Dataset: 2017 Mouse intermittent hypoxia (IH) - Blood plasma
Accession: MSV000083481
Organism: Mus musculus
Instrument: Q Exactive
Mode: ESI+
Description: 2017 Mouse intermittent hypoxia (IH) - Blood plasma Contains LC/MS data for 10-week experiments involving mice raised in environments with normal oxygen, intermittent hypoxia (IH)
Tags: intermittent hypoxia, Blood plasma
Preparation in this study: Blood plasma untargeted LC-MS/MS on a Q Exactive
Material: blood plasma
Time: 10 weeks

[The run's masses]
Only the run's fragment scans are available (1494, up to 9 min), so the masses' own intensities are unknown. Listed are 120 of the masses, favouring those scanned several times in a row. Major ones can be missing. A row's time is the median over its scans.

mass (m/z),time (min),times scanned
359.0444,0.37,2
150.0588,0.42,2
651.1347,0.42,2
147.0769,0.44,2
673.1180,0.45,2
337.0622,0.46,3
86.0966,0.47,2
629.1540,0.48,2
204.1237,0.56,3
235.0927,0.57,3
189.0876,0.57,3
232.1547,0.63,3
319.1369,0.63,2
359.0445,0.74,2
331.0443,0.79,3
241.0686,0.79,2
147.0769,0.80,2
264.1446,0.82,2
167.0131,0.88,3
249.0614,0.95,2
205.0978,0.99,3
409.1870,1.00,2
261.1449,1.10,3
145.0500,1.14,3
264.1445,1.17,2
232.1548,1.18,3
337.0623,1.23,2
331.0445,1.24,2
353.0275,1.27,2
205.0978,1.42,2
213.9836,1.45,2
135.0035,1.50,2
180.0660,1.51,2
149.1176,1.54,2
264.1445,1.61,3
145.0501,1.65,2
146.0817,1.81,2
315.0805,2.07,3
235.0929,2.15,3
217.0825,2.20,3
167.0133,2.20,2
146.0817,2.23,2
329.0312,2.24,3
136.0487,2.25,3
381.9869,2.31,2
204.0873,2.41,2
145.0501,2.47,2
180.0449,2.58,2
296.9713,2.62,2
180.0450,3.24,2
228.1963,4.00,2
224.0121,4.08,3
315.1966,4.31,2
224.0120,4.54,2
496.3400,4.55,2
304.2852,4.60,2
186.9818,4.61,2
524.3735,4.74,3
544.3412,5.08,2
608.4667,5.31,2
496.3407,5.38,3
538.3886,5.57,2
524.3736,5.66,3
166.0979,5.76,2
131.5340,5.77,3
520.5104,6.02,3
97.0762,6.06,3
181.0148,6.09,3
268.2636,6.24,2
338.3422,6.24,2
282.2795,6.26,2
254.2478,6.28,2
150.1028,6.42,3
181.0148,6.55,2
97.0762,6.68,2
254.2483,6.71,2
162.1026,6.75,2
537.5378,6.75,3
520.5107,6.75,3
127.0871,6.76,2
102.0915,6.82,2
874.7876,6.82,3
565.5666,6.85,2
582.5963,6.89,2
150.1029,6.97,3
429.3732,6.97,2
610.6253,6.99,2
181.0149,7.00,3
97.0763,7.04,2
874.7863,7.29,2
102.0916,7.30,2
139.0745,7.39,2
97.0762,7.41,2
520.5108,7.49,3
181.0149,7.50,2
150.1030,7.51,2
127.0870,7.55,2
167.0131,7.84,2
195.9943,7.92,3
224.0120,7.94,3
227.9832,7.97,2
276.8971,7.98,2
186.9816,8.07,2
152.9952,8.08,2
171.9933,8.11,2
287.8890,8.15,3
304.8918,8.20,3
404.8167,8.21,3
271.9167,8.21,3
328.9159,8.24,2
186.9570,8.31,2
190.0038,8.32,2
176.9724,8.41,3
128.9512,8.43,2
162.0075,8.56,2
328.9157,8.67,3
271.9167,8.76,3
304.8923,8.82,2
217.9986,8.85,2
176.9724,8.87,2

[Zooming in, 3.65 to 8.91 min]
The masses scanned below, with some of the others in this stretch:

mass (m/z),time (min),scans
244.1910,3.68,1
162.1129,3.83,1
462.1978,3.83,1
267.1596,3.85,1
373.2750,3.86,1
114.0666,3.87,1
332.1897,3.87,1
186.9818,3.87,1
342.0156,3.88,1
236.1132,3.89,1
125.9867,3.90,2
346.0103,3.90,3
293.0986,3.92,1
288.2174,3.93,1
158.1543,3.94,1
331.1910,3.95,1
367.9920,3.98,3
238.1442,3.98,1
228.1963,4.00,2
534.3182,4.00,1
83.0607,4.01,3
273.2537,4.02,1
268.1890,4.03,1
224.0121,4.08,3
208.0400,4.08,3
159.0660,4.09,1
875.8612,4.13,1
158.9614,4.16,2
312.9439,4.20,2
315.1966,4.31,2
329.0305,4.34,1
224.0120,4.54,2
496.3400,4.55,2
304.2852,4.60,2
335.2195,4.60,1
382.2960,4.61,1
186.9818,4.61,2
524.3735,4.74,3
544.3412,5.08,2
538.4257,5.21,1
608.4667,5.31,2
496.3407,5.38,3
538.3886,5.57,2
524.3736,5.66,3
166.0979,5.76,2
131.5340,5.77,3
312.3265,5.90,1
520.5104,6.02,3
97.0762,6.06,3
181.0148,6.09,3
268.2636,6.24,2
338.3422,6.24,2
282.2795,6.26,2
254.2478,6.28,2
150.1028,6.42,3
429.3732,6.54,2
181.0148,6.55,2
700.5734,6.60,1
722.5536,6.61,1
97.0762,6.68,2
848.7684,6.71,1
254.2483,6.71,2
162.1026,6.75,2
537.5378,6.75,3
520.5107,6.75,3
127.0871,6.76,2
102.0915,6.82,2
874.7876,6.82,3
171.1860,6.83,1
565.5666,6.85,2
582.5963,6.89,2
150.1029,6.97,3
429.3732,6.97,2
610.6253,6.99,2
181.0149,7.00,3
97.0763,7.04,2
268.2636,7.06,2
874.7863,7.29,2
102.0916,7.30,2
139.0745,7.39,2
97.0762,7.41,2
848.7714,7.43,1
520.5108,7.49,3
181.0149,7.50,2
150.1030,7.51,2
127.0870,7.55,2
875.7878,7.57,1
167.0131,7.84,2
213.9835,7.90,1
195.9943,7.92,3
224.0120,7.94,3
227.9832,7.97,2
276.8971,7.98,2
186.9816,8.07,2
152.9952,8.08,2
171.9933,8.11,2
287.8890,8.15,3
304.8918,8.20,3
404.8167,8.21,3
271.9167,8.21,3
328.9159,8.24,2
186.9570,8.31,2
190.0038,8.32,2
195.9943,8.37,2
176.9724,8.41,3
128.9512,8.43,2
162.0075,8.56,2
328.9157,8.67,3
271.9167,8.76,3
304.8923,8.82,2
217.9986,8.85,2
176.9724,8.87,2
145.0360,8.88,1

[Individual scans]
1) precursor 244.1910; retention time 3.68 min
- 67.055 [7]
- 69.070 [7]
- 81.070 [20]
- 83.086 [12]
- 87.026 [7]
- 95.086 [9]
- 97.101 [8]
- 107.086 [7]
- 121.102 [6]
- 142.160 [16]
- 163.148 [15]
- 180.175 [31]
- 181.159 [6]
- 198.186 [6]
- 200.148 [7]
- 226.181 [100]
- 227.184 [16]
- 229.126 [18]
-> C13H26NO3+; most likely C13H25NO3 as [M+H]+. No structure assigned. Likely class: Fatty Acyls.
Candidates for C13H25NO3 [M+H]+, with the chance of each: 13-amino-13-oxotridecanoic acid, NC(=O)CCCCCCCCCCCC(=O)O (in silico) 0.21; other 0.79
Fragment ions: m/z 67.055 C5H7+; m/z 69.070 C5H9+; m/z 81.070 C6H9+; m/z 83.086 C6H11+; m/z 95.086 C7H11+; m/z 97.101 C7H13+; m/z 107.086 C8H11+; m/z 121.102 C9H13+; m/z 142.160 C9H20N+; m/z 163.148 C12H19+; m/z 180.175 C12H22N+ loss of CH2O2 + H2O; m/z 181.159 C12H21O+ loss of CH5NO2; m/z 198.186 C12H24NO+ loss of CH2O2; m/z 226.181 C13H24NO2+ loss of H2O

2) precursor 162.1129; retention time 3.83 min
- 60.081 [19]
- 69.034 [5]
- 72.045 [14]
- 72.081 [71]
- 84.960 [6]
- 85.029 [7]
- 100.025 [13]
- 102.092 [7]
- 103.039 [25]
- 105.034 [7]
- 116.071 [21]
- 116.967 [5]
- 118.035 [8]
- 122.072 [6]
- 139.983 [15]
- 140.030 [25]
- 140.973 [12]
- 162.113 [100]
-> Neutral losses: C2H6O to 116.071, C3H9N to 103.039. By mass alone: 116.071 C5H10NO2+, 103.039 C4H7O3+, 102.092 C5H12NO+, 72.081 C4H10N+, 72.045 C3H6NO+, 60.081 C3H10N+.

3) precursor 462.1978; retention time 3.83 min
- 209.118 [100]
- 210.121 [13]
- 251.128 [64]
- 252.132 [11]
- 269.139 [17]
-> C20H32NO11+; most likely C20H28O11 as [M+NH4]+. No structure assigned.
Fragment ions: m/z 209.118 C12H17O3+; m/z 251.128 C14H19O4+; m/z 269.139 C14H21O5+

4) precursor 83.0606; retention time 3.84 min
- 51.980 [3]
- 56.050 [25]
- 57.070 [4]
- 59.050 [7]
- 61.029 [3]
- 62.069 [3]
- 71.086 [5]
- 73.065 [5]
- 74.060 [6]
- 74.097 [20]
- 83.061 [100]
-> [M+H]+ of C4H6N2; best candidate, uncertain: Fomepizole, Cc1cn[nH]c1.

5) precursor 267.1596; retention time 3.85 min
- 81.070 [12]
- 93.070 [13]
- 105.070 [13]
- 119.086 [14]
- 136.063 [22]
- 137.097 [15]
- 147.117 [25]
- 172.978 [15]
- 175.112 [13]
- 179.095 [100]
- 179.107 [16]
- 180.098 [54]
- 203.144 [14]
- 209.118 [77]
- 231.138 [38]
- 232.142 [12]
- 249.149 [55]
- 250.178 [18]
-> Ion formula C15H23O4+; adduct and structure open.
Fragment ions: m/z 81.070 C6H9+; m/z 93.070 C7H9+; m/z 105.070 C8H9+; m/z 119.086 C9H11+; m/z 137.097 C9H13O+; m/z 147.117 C11H15+; m/z 175.112 C12H15O+ loss of C3H8O3; m/z 179.107 C11H15O2+ loss of C4H8O2; m/z 203.144 C14H19O+ loss of CH2O2 + H2O; m/z 209.118 C12H17O3+ loss of C3H6O; m/z 231.138 C15H19O2+ loss of 2 H2O; m/z 249.149 C15H21O3+ loss of H2O

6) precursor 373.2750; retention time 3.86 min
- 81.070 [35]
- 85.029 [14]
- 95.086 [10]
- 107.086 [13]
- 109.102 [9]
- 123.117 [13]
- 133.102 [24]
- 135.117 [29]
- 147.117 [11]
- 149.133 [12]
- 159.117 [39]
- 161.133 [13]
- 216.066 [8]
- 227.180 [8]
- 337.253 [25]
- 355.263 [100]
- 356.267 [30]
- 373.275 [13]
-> Ion formula C24H37O3+; adduct and structure open. Likely class: Steroids and steroid derivatives.
Fragment ions: m/z 81.070 C6H9+; m/z 85.029 C4H5O2+; m/z 95.086 C7H11+; m/z 107.086 C8H11+; m/z 109.102 C8H13+; m/z 123.117 C9H15+; m/z 133.102 C10H13+; m/z 135.117 C10H15+; m/z 147.117 C11H15+; m/z 149.133 C11H17+; m/z 159.117 C12H15+; m/z 161.133 C12H17+; m/z 227.180 C17H23+; m/z 337.253 C24H33O+ loss of 2 H2O; m/z 355.263 C24H35O2+ loss of H2O; m/z 373.275 C24H37O3+ precursor

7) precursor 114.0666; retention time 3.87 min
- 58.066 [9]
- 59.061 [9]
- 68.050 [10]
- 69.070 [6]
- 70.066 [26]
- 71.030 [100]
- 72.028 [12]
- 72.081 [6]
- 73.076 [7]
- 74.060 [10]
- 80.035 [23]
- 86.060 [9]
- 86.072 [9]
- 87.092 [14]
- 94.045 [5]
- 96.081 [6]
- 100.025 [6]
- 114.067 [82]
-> Tentative composition C4H8N3O+. This spectrum alone may not be enough to confirm it.

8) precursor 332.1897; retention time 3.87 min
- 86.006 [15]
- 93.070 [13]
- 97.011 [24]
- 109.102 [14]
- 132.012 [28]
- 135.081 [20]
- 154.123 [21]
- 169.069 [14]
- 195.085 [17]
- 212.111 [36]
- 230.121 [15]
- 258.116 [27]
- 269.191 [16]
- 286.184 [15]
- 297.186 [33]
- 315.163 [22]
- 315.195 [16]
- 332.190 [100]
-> C16H30NO4S+; most likely C16H29NO4S as [M+H]+. No structure assigned.
Candidates for C16H29NO4S [M+H]+, with the chance of each: CCCCOC(=O)CCCCCCCC1NC(C(=O)O)CS1 (in silico) 0.15; other 0.85
Fragment ions: m/z 86.006 C3H4NS+; m/z 93.070 C7H9+; m/z 97.011 C5H5S+; m/z 109.102 C8H13+; m/z 132.012 C4H6NO2S+; m/z 135.081 C9H11O+; m/z 154.123 C9H16NO+; m/z 169.069 C9H13OS+; m/z 212.111 C11H18NOS+; m/z 230.121 C11H20NO2S+; m/z 258.116 C12H20NO3S+ loss of C4H10O; m/z 286.184 C15H28NO2S+ loss of CH2O2; m/z 315.163 C16H27O4S+ loss of NH3; m/z 332.190 C16H30NO4S+ precursor

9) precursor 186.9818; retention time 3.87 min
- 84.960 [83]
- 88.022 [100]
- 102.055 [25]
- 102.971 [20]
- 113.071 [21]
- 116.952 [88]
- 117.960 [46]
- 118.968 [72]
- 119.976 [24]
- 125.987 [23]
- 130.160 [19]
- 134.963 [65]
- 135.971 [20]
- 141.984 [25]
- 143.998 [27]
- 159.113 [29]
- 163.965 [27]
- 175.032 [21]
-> No confident match or formula.

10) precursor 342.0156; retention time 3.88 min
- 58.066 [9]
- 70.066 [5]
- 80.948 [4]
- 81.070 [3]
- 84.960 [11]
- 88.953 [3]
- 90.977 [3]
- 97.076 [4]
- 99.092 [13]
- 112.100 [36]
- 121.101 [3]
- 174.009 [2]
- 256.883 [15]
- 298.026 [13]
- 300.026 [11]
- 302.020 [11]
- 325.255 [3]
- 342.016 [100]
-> Neutral losses: CO2 to 298.026. By mass alone: 121.101 C9H13+, 99.092 C5H11N2+, 97.076 C5H9N2+, 81.070 C6H9+, 70.066 C4H8N+, 58.066 C3H8N+.

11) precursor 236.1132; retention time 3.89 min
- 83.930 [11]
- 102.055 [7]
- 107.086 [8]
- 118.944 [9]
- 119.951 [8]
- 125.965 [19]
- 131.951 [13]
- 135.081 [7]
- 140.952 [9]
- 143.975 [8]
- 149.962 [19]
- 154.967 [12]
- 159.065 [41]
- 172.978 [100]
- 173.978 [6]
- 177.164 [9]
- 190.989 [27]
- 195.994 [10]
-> Ion formula C9H18NO6+; adduct and structure open. Much of the strong signal is not assigned to this ion.

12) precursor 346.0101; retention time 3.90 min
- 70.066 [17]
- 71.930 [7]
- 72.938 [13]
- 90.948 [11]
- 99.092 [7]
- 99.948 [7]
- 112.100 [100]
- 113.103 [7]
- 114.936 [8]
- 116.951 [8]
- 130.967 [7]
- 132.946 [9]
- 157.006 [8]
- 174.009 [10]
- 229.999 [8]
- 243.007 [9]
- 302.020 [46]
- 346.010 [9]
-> Probably not a sample metabolite as such: iron adduct ion, FeC10H14N2O8+.

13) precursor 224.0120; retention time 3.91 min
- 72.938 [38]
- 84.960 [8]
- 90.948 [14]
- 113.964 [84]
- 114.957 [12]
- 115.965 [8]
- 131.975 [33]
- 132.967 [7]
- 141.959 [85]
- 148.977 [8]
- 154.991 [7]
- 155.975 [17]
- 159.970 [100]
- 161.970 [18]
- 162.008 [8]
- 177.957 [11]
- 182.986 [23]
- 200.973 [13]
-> Likely inorganic or metal-containing ion.

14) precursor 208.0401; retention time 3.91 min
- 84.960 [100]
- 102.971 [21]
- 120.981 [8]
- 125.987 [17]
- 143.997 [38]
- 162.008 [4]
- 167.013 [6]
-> Probably not a sample metabolite as such: calcium adduct ion, CaC7H10N3O2+.

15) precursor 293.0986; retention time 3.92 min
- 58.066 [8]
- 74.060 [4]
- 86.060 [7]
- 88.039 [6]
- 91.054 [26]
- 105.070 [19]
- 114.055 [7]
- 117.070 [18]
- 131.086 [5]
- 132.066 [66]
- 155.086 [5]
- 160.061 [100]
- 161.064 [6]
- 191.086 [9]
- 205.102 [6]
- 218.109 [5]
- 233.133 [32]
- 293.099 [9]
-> [M+H]+ of C10H16N2O8; best candidate, uncertain: EDTA, O=C(O)CN(CCN(CC(=O)O)CC(=O)O)CC(=O)O. Likely class: Carboxylic acids and derivatives.
Candidates for C10H16N2O8 [M+H]+, with the chance of each: EDTA, O=C(O)CN(CCN(CC(=O)O)CC(=O)O)CC(=O)O 0.50; CN(CCN(C)C(C(=O)O)C(=O)O)C(C(=O)O)C(=O)O 0.07; O=CC(O)N(CCN(CC(=O)O)CC(=O)O)CC(=O)O 0.04; O=COCN(CCN(COC=O)CC(=O)O)CC(=O)O 0.03; other 0.36
Fragment ions: m/z 58.066 C3H8N+; m/z 74.060 C3H8NO+; m/z 86.060 C4H8NO+; m/z 88.039 C3H6NO2+; m/z 91.054 C7H7+; m/z 105.070 C8H9+; m/z 114.055 C5H8NO2+; m/z 117.070 C9H9+; m/z 132.066 C5H10NO3+; m/z 160.061 C6H10NO4+; m/z 293.099 C10H17N2O8+ precursor

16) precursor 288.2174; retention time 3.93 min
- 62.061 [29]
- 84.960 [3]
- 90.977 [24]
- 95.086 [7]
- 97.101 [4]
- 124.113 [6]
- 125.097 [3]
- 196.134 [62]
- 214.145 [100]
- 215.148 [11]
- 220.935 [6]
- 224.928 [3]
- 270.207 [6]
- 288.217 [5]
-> Ion formula C15H30NO4+; adduct and structure open.
Fragment ions: m/z 62.061 C2H8NO+; m/z 95.086 C7H11+; m/z 124.113 C8H14N+; m/z 214.145 C11H20NO3+ loss of C4H10O; m/z 270.207 C15H28NO3+ loss of H2O; m/z 288.217 C15H30NO4+ precursor

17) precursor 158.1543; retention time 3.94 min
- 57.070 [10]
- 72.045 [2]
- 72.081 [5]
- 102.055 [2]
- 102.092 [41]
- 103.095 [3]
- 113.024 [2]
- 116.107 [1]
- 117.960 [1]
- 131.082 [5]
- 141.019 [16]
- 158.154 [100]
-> C9H20NO+; most likely C9H19NO as [M+H]+. No structure assigned. A better scan would help confirm this.
Fragment ions: m/z 57.070 C4H9+; m/z 72.045 C3H6NO+ loss of C6H14; m/z 72.081 C4H10N+ loss of C5H10O; m/z 102.092 C5H12NO+ loss of C4H8; m/z 158.154 C9H20NO+ precursor

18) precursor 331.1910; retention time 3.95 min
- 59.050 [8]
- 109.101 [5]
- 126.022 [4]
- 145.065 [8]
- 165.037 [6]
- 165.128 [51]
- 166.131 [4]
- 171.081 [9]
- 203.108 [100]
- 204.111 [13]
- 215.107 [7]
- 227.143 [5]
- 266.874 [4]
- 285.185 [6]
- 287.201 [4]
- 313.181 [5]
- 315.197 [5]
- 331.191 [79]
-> [M+H]+ of C20H26O4; best candidate, uncertain: 15-Hydroxy-7-oxodehydroabietic acid, CC(C)(O)c1ccc2c(c1)C(=O)CC1C(C)(C(=O)O)CCCC21C.
Candidates for C20H26O4 [M+H]+, with the chance of each: 15-Hydroxy-7-oxodehydroabietic acid, CC(C)(O)c1ccc2c(c1)C(=O)CC1C(C)(C(=O)O)CCCC21C 0.62; CC(C)c1cc2c(cc1O)C(=O)CC1C(C)(C(=O)O)CCCC21C 0.04; other 0.34
Fragment ions: m/z 59.050 C3H7O+; m/z 109.101 C8H13+; m/z 145.065 C10H9O+; m/z 165.128 C11H17O+; m/z 171.081 C12H11O+; m/z 203.108 C13H15O2+; m/z 215.107 C14H15O2+; m/z 227.143 C16H19O+; m/z 285.185 C19H25O2+ loss of CH2O2; m/z 313.181 C20H25O3+ loss of H2O; m/z 331.191 C20H27O4+ precursor

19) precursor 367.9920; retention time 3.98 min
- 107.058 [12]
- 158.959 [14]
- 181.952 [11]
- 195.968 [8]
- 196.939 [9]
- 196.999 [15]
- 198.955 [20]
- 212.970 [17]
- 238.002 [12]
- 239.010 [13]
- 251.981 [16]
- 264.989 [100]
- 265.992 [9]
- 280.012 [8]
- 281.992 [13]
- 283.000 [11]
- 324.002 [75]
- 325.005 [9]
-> Probably not a sample metabolite as such: iron adduct ion, FeC9H14NO11+.

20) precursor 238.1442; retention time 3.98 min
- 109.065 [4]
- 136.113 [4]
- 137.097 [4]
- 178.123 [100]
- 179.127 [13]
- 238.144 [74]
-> C13H20NO3+; most likely C13H19NO3 as [M+H]+. No structure assigned.
Fragment ions: m/z 109.065 C7H9O+; m/z 137.097 C9H13O+; m/z 178.123 C11H16NO+ loss of C2H4O2; m/z 238.144 C13H20NO3+ precursor

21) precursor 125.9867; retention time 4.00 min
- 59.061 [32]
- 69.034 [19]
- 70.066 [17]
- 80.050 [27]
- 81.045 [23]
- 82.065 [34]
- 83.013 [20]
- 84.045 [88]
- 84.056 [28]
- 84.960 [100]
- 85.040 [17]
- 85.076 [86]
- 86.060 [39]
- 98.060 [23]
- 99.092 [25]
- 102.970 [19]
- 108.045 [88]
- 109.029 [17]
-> Unassigned.

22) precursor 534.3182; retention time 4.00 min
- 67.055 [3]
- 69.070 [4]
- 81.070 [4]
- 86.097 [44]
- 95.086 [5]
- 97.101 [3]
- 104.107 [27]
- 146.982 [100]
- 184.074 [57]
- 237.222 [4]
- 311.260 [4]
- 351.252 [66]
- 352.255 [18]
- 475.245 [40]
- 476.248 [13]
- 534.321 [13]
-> A weak lead: LPC 16:0;O, C24H50NO8P, [M+Na]+.
Fragment ions: m/z 69.070 C5H9+; m/z 81.070 C6H9+; m/z 86.097 C5H12N+; m/z 95.086 C7H11+; m/z 104.107 C5H14NO+; m/z 146.982 C2H5NaO4P+; m/z 311.260 C19H35O3+; m/z 351.252 C19H36NaO4+; m/z 475.245 C21H41NaO8P+ loss of C3H9N; m/z 534.321 C24H50NNaO8P+ precursor

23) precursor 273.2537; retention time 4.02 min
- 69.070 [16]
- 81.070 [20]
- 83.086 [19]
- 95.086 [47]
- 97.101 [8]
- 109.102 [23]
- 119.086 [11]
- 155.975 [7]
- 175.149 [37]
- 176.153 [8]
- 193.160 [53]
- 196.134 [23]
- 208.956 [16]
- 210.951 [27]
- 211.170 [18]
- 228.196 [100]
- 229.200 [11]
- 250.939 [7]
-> Neutral losses: C2H7N to 228.196. By mass alone: 97.101 C7H13+, 95.086 C7H11+, 83.086 C6H11+, 81.070 C6H9+, 69.070 C5H9+.

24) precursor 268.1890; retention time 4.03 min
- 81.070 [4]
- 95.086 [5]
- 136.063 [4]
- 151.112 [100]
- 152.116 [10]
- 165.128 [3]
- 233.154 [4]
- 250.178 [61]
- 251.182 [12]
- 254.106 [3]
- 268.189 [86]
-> Neutral losses: H2O to 250.178. By mass alone: 95.086 C7H11+. Formula candidates: C13H27NNaO3+ 0.18.

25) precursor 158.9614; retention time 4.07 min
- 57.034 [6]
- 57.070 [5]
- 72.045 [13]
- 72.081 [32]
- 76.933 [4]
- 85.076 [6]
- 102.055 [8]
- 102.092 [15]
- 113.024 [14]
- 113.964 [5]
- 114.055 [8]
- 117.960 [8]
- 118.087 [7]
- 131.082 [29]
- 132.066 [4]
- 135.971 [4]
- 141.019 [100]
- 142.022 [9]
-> No annotation.

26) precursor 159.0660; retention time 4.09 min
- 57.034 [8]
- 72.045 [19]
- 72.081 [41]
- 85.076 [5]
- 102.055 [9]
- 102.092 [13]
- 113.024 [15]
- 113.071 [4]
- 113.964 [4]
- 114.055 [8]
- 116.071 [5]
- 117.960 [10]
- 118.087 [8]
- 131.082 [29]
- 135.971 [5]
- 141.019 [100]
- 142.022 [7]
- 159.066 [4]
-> Neutral losses: C2H6O to 113.024. By mass alone: 114.055 C5H8NO2+, 113.024 C5H5O3+, 102.055 C4H8NO2+, 85.076 C4H9N2+, 57.034 C3H5O+.

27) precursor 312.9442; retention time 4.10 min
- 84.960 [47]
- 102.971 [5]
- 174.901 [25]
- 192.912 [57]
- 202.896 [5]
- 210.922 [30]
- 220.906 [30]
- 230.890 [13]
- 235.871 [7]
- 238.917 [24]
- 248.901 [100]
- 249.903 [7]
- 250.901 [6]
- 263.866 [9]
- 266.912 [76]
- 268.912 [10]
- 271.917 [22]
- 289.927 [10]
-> Likely inorganic or metal-containing ion.

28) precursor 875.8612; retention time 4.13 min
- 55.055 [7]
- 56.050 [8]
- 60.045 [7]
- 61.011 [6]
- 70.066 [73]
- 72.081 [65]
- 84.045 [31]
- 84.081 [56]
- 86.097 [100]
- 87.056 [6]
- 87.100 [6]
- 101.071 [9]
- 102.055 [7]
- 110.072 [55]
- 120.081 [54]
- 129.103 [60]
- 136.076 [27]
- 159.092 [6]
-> By mass alone: 159.092 C10H11N2+, 136.076 C8H10NO+, 129.103 C6H13N2O+, 120.081 C8H10N+, 102.055 C4H8NO2+, 101.071 C4H9N2O+, 87.056 C3H7N2O+, 86.097 C5H12N+, 84.081 C5H10N+, 84.045 C4H6NO+, 72.081 C4H10N+, 70.066 C4H8N+, 60.045 C2H6NO+, 56.050 C3H6N+, 55.055 C4H7+.

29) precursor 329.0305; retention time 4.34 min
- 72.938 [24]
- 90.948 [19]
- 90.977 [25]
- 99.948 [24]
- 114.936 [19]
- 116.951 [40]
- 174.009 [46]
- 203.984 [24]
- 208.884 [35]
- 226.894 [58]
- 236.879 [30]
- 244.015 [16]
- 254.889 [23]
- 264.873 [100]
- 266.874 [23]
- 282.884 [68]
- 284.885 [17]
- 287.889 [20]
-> Likely inorganic or metal-containing ion.

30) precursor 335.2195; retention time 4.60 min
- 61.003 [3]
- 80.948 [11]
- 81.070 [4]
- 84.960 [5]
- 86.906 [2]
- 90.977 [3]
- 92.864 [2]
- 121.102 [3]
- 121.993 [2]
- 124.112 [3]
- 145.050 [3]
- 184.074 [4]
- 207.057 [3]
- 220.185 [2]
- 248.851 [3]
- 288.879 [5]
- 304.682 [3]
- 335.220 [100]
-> By mass alone: 124.112 C8H14N+, 121.102 C9H13+, 81.070 C6H9+.

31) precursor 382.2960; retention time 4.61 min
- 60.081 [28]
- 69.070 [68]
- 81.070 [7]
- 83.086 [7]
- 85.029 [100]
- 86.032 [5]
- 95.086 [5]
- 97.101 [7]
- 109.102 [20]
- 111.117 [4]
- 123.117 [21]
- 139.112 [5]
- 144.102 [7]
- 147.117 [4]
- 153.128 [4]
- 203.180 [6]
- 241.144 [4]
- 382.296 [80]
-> Ion formula C22H40NO4+; adduct and structure open.
Fragment ions: m/z 60.081 C3H10N+; m/z 69.070 C5H9+; m/z 81.070 C6H9+; m/z 83.086 C6H11+; m/z 85.029 C4H5O2+; m/z 95.086 C7H11+; m/z 97.101 C7H13+; m/z 109.102 C8H13+; m/z 111.117 C8H15+; m/z 123.117 C9H15+; m/z 139.112 C9H15O+; m/z 144.102 C7H14NO2+; m/z 147.117 C11H15+; m/z 153.128 C10H17O+; m/z 203.180 C15H23+; m/z 382.296 C22H40NO4+ precursor

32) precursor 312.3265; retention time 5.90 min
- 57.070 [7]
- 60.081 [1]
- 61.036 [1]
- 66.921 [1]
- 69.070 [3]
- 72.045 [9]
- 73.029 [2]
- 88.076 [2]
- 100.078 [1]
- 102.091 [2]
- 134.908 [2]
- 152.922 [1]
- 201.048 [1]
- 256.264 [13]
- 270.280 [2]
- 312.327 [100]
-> C20H42NO+; most likely C20H41NO as [M+H]+. No structure assigned.
Candidates for C20H41NO [M+H]+, with the chance of each: N-butylhexadecanamide, CCCCCCCCCCCCCCCC(=O)NCCCC 0.18; other 0.82
Fragment ions: m/z 57.070 C4H9+; m/z 60.081 C3H10N+; m/z 69.070 C5H9+; m/z 72.045 C3H6NO+; m/z 88.076 C4H10NO+; m/z 102.091 C5H12NO+; m/z 256.264 C16H34NO+ loss of C4H8; m/z 270.280 C17H36NO+ loss of C3H6; m/z 312.327 C20H42NO+ precursor

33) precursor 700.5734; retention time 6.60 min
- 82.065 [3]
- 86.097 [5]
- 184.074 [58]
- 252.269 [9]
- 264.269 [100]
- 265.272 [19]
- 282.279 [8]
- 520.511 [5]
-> Fragments are those of a hexosylceramide. Mass fits HexCer 18:1;O2/16:0, C40H77NO8, as [M+H]+. Double-bond positions are not determined.
Fragment ions: m/z 252.269 C17H34N+; m/z 264.269 C18H34N+; m/z 282.279 C18H36NO+; m/z 520.511 C34H66NO2+

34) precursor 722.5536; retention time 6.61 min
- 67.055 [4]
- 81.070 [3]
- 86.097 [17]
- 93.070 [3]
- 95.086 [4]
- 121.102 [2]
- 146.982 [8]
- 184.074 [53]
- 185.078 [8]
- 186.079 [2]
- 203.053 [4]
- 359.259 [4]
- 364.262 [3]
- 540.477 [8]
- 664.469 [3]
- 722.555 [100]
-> Appears at about the same time as scan 33, and together they fit one molecule, C40H77NO8, as [M+H]+ there and [M+Na]+ here. Without that clue: By mass alone: 95.086 C7H11+, 86.097 C5H12N+, 81.070 C6H9+, 67.055 C5H7+.

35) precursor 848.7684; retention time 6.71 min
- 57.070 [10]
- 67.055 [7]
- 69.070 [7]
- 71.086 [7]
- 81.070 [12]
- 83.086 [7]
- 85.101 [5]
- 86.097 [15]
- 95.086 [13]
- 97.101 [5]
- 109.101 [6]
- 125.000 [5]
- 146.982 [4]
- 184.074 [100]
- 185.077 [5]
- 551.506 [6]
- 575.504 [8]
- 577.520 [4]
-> By mass alone: 109.101 C8H13+, 97.101 C7H13+, 95.086 C7H11+, 86.097 C5H12N+, 85.101 C6H13+, 83.086 C6H11+, 81.070 C6H9+, 71.086 C5H11+, 69.070 C5H9+, 67.055 C5H7+, 57.070 C4H9+.

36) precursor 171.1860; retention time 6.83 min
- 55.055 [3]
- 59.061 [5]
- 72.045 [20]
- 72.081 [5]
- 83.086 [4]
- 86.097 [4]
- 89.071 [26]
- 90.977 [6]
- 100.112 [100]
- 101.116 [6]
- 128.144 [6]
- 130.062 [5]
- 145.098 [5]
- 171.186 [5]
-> C10H23N2+; most likely C10H22N2 as [M+H]+. No structure assigned.
Fragment ions: m/z 59.061 C2H7N2+; m/z 72.081 C4H10N+ loss of C6H13N; m/z 100.112 C6H14N+ loss of C4H9N; m/z 128.144 C8H18N+ loss of C2H5N; m/z 171.186 C10H23N2+ precursor

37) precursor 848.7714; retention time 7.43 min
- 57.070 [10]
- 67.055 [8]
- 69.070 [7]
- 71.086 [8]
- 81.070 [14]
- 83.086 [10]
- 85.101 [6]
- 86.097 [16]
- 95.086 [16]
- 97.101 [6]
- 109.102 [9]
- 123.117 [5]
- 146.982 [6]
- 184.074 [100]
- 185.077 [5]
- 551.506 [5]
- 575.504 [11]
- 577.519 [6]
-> By mass alone: 123.117 C9H15+, 109.102 C8H13+, 97.101 C7H13+, 95.086 C7H11+, 86.097 C5H12N+, 85.101 C6H13+, 83.086 C6H11+, 81.070 C6H9+, 71.086 C5H11+, 69.070 C5H9+, 67.055 C5H7+, 57.070 C4H9+.

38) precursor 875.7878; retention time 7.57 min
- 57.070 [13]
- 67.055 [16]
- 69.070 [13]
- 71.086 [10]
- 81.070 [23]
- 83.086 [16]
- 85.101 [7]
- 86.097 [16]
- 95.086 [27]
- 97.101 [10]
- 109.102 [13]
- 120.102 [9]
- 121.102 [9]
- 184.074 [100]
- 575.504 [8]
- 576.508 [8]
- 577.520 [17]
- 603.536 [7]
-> By mass alone: 121.102 C9H13+, 120.102 C5H14NO2+, 109.102 C8H13+, 97.101 C7H13+, 95.086 C7H11+, 86.097 C5H12N+, 85.101 C6H13+, 83.086 C6H11+, 81.070 C6H9+, 71.086 C5H11+, 69.070 C5H9+, 67.055 C5H7+, 57.070 C4H9+.

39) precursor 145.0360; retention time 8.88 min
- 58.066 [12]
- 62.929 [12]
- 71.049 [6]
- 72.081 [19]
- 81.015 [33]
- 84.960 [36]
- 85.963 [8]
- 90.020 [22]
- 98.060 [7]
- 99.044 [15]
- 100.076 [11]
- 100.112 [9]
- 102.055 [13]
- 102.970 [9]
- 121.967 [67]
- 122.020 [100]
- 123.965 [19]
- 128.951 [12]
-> By mass alone: 71.049 C4H7O+.

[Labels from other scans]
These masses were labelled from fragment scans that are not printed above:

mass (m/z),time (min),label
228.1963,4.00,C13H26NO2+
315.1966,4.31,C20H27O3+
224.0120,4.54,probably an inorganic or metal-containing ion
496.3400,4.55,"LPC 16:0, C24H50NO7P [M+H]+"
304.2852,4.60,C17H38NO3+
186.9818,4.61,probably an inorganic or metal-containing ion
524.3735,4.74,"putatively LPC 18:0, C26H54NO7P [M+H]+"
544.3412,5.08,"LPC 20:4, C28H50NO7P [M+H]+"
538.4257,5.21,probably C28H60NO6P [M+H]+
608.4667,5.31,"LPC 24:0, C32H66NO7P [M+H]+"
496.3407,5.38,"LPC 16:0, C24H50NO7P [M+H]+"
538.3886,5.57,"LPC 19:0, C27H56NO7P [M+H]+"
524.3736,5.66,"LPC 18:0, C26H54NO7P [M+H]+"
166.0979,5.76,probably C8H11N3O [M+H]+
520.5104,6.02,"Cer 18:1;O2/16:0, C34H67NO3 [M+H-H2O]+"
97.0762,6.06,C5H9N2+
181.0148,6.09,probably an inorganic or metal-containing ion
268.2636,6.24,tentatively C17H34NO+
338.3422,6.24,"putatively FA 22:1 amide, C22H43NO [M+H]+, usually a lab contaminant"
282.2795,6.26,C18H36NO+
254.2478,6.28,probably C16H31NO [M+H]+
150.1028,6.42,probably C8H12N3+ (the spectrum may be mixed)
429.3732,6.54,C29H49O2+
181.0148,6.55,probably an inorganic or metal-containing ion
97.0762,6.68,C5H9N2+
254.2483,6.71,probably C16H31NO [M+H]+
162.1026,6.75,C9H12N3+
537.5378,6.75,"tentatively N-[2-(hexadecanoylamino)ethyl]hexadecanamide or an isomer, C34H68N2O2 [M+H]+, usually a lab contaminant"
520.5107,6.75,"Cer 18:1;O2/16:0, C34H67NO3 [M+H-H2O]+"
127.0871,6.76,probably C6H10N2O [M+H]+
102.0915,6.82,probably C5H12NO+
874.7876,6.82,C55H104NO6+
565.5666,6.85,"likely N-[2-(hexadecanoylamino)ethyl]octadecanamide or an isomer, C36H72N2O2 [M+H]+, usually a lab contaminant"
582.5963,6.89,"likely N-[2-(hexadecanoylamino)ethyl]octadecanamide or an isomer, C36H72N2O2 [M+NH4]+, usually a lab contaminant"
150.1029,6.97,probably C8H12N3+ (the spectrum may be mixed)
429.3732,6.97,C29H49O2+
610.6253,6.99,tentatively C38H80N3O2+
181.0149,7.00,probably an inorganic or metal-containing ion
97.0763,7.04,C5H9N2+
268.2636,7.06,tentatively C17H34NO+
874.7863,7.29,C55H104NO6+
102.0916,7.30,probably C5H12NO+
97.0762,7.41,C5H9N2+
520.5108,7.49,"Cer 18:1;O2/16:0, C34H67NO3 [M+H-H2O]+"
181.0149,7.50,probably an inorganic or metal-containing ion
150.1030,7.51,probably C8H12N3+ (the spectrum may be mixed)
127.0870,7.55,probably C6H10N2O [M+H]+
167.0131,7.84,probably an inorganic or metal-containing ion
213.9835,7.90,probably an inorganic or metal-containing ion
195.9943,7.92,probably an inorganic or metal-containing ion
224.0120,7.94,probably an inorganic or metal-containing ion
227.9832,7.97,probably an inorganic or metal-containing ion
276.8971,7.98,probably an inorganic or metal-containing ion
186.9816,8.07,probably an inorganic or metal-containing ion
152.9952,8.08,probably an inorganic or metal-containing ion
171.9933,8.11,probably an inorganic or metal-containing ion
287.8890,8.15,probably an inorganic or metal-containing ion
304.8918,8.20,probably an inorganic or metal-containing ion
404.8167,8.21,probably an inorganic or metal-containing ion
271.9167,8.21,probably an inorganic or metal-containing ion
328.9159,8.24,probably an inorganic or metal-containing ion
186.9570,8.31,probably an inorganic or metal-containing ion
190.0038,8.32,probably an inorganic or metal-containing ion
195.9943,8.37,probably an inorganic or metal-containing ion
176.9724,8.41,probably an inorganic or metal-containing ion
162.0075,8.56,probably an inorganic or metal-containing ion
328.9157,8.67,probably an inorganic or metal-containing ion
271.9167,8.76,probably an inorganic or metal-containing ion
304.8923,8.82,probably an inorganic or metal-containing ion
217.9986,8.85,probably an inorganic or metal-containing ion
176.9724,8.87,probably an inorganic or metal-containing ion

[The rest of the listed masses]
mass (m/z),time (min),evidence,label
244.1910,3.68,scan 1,probably C13H25NO3 [M+H]+
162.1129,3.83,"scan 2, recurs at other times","unknown (perhaps background, or a peak's tail)"
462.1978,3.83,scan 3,probably C20H28O11 [M+NH4]+
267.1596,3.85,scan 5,C15H23O4+
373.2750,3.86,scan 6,C24H37O3+
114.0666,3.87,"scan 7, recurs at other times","tentatively C4H8N3O+ (perhaps background, or a peak's tail)"
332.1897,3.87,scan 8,probably C16H29NO4S [M+H]+
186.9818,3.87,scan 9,unknown
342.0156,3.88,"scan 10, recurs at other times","unknown (perhaps background, or a peak's tail)"
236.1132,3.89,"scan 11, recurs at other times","probably C9H18NO6+ (the spectrum may be mixed) (perhaps background, or a peak's tail)"
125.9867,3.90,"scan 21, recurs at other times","unknown (perhaps background, or a peak's tail)"
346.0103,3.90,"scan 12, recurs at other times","probably an iron adduct ion (perhaps background, or a peak's tail)"
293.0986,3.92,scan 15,"tentatively EDTA, C10H16N2O8 [M+H]+, usually a lab contaminant"
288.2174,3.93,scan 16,C15H30NO4+
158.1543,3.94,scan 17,probably C9H19NO [M+H]+
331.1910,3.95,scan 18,"tentatively 15-Hydroxy-7-oxodehydroabietic acid, C20H26O4 [M+H]+"
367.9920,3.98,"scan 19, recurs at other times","probably an iron adduct ion (perhaps background, or a peak's tail)"
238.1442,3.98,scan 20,probably C13H19NO3 [M+H]+
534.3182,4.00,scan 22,"tentatively LPC 16:0;O, C24H50NO8P [M+Na]+"
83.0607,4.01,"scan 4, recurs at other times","tentatively Fomepizole, C4H6N2 [M+H]+ (perhaps background, or a peak's tail)"
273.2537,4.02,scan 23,unknown
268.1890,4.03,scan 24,unknown
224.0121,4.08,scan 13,probably an inorganic or metal-containing ion
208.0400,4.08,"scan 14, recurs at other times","probably a calcium adduct ion (perhaps background, or a peak's tail)"
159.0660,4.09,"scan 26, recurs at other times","unknown (perhaps background, or a peak's tail)"
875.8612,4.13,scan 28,unknown
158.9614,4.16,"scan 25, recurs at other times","unknown (perhaps background, or a peak's tail)"
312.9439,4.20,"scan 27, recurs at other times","probably an inorganic or metal-containing ion (perhaps background, or a peak's tail)"
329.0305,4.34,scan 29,probably an inorganic or metal-containing ion
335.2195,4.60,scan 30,unknown
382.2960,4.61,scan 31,C22H40NO4+
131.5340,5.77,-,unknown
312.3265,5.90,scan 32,probably C20H41NO [M+H]+
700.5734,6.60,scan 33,"HexCer 18:1;O2/16:0, C40H77NO8 [M+H]+"
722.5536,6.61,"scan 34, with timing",probably [M+Na]+ of the molecule that gives 700.5734 (HexCer 18:1;O2/16:0)
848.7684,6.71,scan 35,unknown
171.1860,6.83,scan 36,probably C10H22N2 [M+H]+
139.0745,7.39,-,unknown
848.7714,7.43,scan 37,unknown
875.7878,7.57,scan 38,unknown
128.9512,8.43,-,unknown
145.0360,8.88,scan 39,unknown

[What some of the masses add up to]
- At 6.60 min, 2 masses probably come from one molecule, HexCer 18:1;O2/16:0 (C40H77NO8): 700.5734 [M+H]+ and 722.5536 [M+Na]+.